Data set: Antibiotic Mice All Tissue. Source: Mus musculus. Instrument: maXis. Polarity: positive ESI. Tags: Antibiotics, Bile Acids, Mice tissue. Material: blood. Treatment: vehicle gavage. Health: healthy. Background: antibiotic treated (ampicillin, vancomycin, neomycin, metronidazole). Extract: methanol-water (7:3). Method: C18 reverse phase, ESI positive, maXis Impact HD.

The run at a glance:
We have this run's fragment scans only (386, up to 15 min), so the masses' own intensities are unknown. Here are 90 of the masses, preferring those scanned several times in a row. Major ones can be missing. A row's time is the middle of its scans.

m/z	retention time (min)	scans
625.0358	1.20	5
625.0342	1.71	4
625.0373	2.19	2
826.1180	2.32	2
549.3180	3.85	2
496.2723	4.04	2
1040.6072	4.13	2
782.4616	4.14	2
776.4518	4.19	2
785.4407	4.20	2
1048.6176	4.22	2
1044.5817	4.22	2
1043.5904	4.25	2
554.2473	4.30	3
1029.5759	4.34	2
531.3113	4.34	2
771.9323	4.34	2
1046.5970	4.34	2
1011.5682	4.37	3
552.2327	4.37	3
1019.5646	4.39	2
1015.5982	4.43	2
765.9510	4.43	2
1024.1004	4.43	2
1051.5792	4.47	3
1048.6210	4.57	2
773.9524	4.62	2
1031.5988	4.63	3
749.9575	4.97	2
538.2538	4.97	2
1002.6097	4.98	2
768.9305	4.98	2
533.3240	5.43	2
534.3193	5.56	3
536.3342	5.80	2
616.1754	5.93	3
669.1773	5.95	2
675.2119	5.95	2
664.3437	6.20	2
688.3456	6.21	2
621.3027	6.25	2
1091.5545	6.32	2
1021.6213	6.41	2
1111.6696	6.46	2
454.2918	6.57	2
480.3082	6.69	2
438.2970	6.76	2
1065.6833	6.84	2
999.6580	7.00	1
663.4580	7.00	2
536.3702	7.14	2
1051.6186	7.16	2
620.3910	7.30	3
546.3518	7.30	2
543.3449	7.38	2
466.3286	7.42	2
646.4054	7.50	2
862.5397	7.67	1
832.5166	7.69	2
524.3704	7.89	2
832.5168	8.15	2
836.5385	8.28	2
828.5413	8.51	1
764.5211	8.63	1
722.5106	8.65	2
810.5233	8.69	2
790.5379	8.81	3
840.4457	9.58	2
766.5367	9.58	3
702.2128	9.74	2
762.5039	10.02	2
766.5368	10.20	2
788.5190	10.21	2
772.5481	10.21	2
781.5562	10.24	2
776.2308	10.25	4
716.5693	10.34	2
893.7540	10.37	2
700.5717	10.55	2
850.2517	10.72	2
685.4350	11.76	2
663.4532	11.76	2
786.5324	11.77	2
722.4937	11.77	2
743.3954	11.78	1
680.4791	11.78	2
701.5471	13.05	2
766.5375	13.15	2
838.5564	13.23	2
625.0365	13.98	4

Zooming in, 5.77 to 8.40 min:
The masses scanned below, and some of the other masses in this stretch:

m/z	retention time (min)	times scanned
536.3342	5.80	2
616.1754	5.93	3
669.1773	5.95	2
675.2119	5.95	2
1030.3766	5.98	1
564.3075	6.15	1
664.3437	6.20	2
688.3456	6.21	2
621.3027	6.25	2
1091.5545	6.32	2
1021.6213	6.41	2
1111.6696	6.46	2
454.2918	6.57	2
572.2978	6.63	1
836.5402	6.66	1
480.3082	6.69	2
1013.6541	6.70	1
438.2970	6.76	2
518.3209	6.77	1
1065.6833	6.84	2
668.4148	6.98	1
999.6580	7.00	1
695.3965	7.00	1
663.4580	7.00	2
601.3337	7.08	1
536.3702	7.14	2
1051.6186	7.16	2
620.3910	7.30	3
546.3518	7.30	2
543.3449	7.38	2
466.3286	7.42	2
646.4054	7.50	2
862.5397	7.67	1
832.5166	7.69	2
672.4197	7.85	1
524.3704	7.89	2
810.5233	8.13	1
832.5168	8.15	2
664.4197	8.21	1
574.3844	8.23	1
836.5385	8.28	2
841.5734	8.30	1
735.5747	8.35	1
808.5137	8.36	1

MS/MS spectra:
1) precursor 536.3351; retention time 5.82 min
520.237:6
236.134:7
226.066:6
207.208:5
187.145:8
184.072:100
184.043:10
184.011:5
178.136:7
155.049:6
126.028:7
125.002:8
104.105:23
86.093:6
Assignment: A weak lead: LPC 18:2;O, C26H50NO8P, [M+H]+.
Fragment ions:
- 155.049 = C11H7O+

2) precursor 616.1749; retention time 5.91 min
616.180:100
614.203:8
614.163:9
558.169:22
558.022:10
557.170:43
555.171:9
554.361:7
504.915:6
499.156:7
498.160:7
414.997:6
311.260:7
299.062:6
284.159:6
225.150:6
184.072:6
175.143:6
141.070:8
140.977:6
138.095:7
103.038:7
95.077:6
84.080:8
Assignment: Fragments with one fitting formula: 141.070 C11H9+, 103.038 C4H7O3+, 84.080 C5H10N+. No formula scored well. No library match.

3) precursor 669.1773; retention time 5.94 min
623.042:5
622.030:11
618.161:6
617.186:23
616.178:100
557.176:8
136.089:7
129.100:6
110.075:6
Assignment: Candidate ion formulas, none certain: C40H29O10+, score 0.23; C33H33O15+, score 0.12. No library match.

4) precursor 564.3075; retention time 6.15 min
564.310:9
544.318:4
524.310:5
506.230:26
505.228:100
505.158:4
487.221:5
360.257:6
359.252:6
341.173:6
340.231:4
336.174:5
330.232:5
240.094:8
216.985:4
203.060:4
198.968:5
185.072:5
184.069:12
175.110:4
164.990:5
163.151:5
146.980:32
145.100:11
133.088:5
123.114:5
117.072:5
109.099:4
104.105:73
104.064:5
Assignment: A weak lead: LPC 20:5, C28H48NO7P, [M+Na]+.

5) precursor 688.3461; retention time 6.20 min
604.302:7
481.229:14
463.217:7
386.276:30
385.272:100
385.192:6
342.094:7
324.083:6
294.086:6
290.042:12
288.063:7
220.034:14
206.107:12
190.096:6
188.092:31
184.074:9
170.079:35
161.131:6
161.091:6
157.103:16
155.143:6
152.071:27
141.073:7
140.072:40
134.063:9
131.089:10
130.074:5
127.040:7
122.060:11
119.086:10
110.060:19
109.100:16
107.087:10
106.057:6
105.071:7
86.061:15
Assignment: C33H55NO12P+; most likely C33H54NO12P as [M+H]+. No structure assigned. A better scan would help confirm this.
Candidates for C33H54NO12P [M+H]+, with the chance of each:
- CCC=CCC=CCC=CCC=CCC=CCC=CCCC(=O)OC(CO)COP(=O)(O)OCCNCC1(O)OCC(O)C(O)C1O (27%)
- CCC=CCC=CCC=CCC=CCC=CCC=CCCC(=O)OCC(O)COP(=O)(O)OCCNCC1(O)OCC(O)C(O)C1O (24%)
- not listed (49%)
Fragment ions:
- 86.061 = C4H8NO+
- 105.071 = C8H9+
- 107.087 = C8H11+
- 109.100 = C8H13+
- 110.060 = C6H8NO+
- 119.086 = C9H11+
- 122.060 = C7H8NO+
- 127.040 = C6H7O3+
- 152.071 = C8H10NO2+
- 155.143 = C10H19O+
- 157.103 = C12H13+
- 161.131 = C12H17+
- 170.079 = C8H12NO3+
- 188.092 = C8H14NO4+
- 604.302 = C32H47NO8P+

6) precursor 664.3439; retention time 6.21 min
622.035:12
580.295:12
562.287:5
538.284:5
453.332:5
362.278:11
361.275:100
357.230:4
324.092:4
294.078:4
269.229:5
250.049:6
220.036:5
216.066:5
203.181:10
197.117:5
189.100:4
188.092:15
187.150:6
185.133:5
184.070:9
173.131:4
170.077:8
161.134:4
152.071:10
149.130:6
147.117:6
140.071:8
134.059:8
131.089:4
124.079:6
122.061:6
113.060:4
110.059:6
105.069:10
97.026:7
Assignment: C31H55NO12P+; most likely C31H54NO12P as [M+H]+. No structure assigned. A better scan would help confirm this.
Candidates for C31H54NO12P [M+H]+, with the chance of each:
- CCCCCC=CCC=CCC=CCC=CCCCC(=O)OC(CO)COP(=O)(O)OCCNCC1(O)OCC(O)C(O)C1O (in silico) (10%)
- CCCCCC=CCC=CCC=CCC=CCCCC(=O)OCC(O)COP(=O)(O)OCCNCC1(O)OCC(O)C(O)C1O (in silico) (4%)
- not listed (86%)
Fragment ions:
- 105.069 = C8H9+
- 110.059 = C6H8NO+
- 113.060 = C6H9O2+
- 122.061 = C7H8NO+
- 134.059 = C8H8NO+
- 140.071 = C7H10NO2+
- 147.117 = C11H15+
- 152.071 = C8H10NO2+
- 173.131 = C13H17+
- 185.133 = C14H17+
- 187.150 = C14H19+
- 188.092 = C8H14NO4+
- 197.117 = C11H17O3+
- 203.181 = C15H23+
- 216.066 = C12H10NO3+
- 220.036 = C7H11NO5P+
- 269.229 = C20H29+
- 294.078 = C17H12NO4+
- 361.275 = C23H37O3+

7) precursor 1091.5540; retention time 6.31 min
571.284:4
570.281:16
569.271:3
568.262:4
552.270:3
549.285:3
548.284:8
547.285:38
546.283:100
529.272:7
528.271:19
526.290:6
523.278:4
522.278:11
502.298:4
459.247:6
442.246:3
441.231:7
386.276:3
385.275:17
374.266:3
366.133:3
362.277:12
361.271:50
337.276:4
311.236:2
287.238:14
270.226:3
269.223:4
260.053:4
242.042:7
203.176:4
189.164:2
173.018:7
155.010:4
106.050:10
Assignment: Ion formula C52H89N2O18P2+; adduct and structure open. This ion alone may not settle the call. Some main peaks are unassigned, so the spectrum may be mixed.

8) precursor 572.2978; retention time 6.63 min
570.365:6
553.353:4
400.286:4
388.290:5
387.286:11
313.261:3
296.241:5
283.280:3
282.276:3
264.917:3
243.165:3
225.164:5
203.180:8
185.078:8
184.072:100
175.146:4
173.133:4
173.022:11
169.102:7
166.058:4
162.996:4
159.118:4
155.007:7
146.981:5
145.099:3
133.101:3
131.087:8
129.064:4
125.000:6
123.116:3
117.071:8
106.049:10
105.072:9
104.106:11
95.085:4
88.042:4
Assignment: Fragments with one fitting formula: 106.049 C3H8NO3+, 104.106 C5H14NO+. No formula scored well. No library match.

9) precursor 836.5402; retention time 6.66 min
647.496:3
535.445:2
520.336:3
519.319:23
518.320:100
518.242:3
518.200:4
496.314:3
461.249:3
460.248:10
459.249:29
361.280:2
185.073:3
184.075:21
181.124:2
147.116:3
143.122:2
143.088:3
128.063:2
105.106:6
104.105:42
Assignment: Tentative composition C44H80NNaO10P+. This ion alone may not settle the call.

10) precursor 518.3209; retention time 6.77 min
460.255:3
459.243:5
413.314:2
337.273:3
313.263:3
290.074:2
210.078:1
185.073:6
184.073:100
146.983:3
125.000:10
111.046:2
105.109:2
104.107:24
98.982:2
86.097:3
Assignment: C26H49NO7P+; most likely C26H48NO7P as [M+H]+. No structure assigned.
Fragment ions:
- 104.107 = C5H14NO+
- 125.000 = C2H6O4P+

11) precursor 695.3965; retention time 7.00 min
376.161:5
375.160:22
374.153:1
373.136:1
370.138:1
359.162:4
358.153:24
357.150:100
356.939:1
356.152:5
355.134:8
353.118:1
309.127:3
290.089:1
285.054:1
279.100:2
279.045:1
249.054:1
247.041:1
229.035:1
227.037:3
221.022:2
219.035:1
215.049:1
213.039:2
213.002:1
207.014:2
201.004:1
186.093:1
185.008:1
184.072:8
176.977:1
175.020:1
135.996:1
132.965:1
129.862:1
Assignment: Candidate ion formulas, none certain: C37H59O12+, score 0.10. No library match.

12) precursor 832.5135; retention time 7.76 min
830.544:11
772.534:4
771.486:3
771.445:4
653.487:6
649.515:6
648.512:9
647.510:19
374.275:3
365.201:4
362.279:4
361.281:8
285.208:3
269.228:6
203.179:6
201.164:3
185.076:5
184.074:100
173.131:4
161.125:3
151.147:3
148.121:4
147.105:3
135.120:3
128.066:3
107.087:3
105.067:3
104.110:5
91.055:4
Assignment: A weak lead: PS 40:8, C46H74NO10P, [M+H]+.
Fragment ions:
- 91.055 = C7H7+
- 203.179 = C15H23+
- 269.228 = C20H29+

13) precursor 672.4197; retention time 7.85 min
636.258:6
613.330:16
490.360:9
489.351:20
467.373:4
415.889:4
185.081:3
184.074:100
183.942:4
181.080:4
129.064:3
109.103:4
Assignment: Tentative composition C33H64NNaO9P+.

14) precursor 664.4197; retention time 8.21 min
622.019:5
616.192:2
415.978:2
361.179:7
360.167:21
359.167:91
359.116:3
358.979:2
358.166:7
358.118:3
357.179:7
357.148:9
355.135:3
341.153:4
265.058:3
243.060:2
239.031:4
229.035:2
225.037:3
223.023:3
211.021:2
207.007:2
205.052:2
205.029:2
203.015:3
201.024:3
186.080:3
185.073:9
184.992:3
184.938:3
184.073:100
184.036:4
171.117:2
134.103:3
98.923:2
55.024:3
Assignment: Candidate ion formulas, none certain: C33H63NO10P+, score 0.15. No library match.

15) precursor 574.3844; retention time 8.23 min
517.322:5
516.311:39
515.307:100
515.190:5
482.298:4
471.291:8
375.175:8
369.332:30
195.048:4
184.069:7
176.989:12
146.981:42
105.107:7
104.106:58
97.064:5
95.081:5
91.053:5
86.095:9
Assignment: Likely the lipid PC O-20:0 (C28H58NO7P, [M+Na]+). This ion alone may not settle the call.
Fragment ions:
- 86.095 = C5H12N+
- 97.064 = C6H9O+
- 104.106 = C5H14NO+
- 146.981 = C2H5NaO4P+
- 515.307 = C25H49NaO7P+
- 517.322 = C25H51NaO7P+

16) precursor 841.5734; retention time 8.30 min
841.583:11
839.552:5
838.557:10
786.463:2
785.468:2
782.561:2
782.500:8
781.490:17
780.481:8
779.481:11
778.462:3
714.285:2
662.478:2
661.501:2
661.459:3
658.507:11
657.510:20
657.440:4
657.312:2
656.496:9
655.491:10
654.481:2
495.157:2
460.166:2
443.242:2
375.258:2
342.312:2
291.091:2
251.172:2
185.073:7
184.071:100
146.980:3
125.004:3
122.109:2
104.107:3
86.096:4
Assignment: Tentative composition C45H82N2O10P+.
Fragment ions:
- 782.500 = C42H73NO10P+

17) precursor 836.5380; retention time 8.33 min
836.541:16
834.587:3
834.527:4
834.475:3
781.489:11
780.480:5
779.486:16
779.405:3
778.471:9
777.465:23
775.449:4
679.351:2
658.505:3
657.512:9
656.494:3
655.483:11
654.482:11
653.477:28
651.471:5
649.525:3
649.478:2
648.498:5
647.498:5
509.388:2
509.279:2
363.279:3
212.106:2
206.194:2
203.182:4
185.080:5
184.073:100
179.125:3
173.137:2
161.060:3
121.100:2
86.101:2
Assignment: Likely the lipid PS 40:6 (C46H78NO10P, [M+H]+). A better scan would help confirm this.
Fragment ions:
- 185.080 = C9H13O4+
- 777.465 = C43H70O10P+
- 779.486 = C43H72O10P+
- 780.480 = C42H71NO10P+
- 836.541 = precursor

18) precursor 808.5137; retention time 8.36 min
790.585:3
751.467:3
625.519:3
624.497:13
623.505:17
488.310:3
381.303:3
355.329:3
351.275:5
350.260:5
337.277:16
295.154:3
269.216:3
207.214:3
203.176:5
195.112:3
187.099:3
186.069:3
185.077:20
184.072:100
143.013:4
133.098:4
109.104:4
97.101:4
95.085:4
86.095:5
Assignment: C44H75NO10P+; most likely C44H74NO10P as [M+H]+. No structure assigned.
Fragment ions:
- 86.095 = C5H12N+
- 95.085 = C7H11+
- 351.275 = C18H39O6+

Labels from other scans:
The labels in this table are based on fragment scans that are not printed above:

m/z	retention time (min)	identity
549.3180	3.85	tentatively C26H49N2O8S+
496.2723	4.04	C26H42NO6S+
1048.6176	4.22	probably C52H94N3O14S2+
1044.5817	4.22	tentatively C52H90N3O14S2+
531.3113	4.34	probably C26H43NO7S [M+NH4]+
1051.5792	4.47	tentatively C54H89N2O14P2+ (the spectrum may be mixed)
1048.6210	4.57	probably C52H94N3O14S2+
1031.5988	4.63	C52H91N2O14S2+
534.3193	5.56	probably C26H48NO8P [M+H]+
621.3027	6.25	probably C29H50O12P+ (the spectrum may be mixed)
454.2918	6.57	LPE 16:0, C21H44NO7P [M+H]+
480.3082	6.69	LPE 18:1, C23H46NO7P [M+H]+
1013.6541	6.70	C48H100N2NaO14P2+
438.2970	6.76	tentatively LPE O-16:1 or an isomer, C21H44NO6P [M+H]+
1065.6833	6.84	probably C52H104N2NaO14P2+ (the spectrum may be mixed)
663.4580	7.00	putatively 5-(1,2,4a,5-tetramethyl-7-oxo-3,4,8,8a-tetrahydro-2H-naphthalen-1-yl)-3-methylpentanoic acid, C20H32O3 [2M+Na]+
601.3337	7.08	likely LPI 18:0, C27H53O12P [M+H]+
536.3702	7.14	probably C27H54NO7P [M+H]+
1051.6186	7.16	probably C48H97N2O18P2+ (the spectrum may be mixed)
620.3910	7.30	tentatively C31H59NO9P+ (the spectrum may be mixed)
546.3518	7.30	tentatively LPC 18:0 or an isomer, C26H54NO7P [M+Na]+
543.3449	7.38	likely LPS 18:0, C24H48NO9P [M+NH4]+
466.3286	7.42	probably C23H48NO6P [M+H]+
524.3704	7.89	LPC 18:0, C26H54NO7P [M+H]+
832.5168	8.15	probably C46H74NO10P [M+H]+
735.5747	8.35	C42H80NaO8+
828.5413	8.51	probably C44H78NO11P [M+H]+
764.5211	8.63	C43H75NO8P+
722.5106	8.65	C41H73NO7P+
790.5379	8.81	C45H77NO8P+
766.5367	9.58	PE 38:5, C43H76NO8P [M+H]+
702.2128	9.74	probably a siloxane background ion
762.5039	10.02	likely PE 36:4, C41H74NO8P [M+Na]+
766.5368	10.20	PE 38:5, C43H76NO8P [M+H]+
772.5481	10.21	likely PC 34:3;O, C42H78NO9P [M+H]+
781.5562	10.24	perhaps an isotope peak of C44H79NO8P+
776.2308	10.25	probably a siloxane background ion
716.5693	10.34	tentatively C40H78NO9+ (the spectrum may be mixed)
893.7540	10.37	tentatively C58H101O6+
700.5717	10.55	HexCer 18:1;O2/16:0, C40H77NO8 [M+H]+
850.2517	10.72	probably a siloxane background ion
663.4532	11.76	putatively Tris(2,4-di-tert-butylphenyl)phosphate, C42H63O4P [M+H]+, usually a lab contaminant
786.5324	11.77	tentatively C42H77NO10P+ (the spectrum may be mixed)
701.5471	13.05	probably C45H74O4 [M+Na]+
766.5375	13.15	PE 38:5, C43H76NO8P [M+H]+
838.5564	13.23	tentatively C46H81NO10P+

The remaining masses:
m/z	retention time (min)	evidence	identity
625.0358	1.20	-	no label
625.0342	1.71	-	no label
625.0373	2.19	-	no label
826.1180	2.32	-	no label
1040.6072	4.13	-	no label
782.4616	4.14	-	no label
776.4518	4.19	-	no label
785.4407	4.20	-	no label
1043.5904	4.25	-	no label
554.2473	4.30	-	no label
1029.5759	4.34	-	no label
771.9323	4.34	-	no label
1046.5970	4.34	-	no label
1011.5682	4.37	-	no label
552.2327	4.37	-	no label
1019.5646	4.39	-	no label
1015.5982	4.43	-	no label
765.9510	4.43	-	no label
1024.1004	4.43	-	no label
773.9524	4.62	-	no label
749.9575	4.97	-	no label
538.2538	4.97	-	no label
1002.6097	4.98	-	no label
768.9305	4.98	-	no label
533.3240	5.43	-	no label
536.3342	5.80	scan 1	tentatively LPC 18:2;O, C26H50NO8P [M+H]+
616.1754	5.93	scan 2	no label
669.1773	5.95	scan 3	no label
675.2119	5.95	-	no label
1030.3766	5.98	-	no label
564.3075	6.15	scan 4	tentatively LPC 20:5, C28H48NO7P [M+Na]+
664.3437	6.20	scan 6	probably C31H54NO12P [M+H]+
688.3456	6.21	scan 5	probably C33H54NO12P [M+H]+
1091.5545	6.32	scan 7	probably C52H89N2O18P2+ (the spectrum may be mixed)
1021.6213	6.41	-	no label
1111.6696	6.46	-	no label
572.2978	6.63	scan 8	no label
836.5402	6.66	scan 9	tentatively C44H80NNaO10P+
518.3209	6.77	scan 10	probably C26H48NO7P [M+H]+
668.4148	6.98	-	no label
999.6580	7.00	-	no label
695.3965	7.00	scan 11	no label
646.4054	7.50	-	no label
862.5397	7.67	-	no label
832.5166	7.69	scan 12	tentatively PS 40:8, C46H74NO10P [M+H]+
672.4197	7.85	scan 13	tentatively C33H64NNaO9P+
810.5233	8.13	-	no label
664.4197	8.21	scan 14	no label
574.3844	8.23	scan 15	likely PC O-20:0, C28H58NO7P [M+Na]+
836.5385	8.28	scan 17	likely PS 40:6, C46H78NO10P [M+H]+
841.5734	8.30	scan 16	tentatively C45H82N2O10P+
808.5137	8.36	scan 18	probably C44H74NO10P [M+H]+
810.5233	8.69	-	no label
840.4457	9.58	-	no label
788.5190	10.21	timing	probably [M+Na]+ of the molecule that gives 766.5368 (PE 38:5)
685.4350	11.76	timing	probably [M+Na]+ of the molecule that gives 663.4532 (putatively Tris(2,4-di-tert-butylphenyl)phosphate), usually a lab contaminant
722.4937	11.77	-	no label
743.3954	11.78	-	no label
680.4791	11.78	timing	probably [M+NH4]+ of the molecule that gives 663.4532 (putatively Tris(2,4-di-tert-butylphenyl)phosphate), usually a lab contaminant
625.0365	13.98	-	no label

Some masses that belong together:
- At 10.20 min, 2 masses probably come from one molecule, PE 38:5 (C43H76NO8P): 766.5368 [M+H]+ and 788.5190 [M+Na]+.
- At 11.76 min, 3 masses probably come from one molecule, putatively Tris(2,4-di-tert-butylphenyl)phosphate (C42H63O4P), usually a lab contaminant: 663.4532 [M+H]+, 685.4350 [M+Na]+ and 680.4791 [M+NH4]+.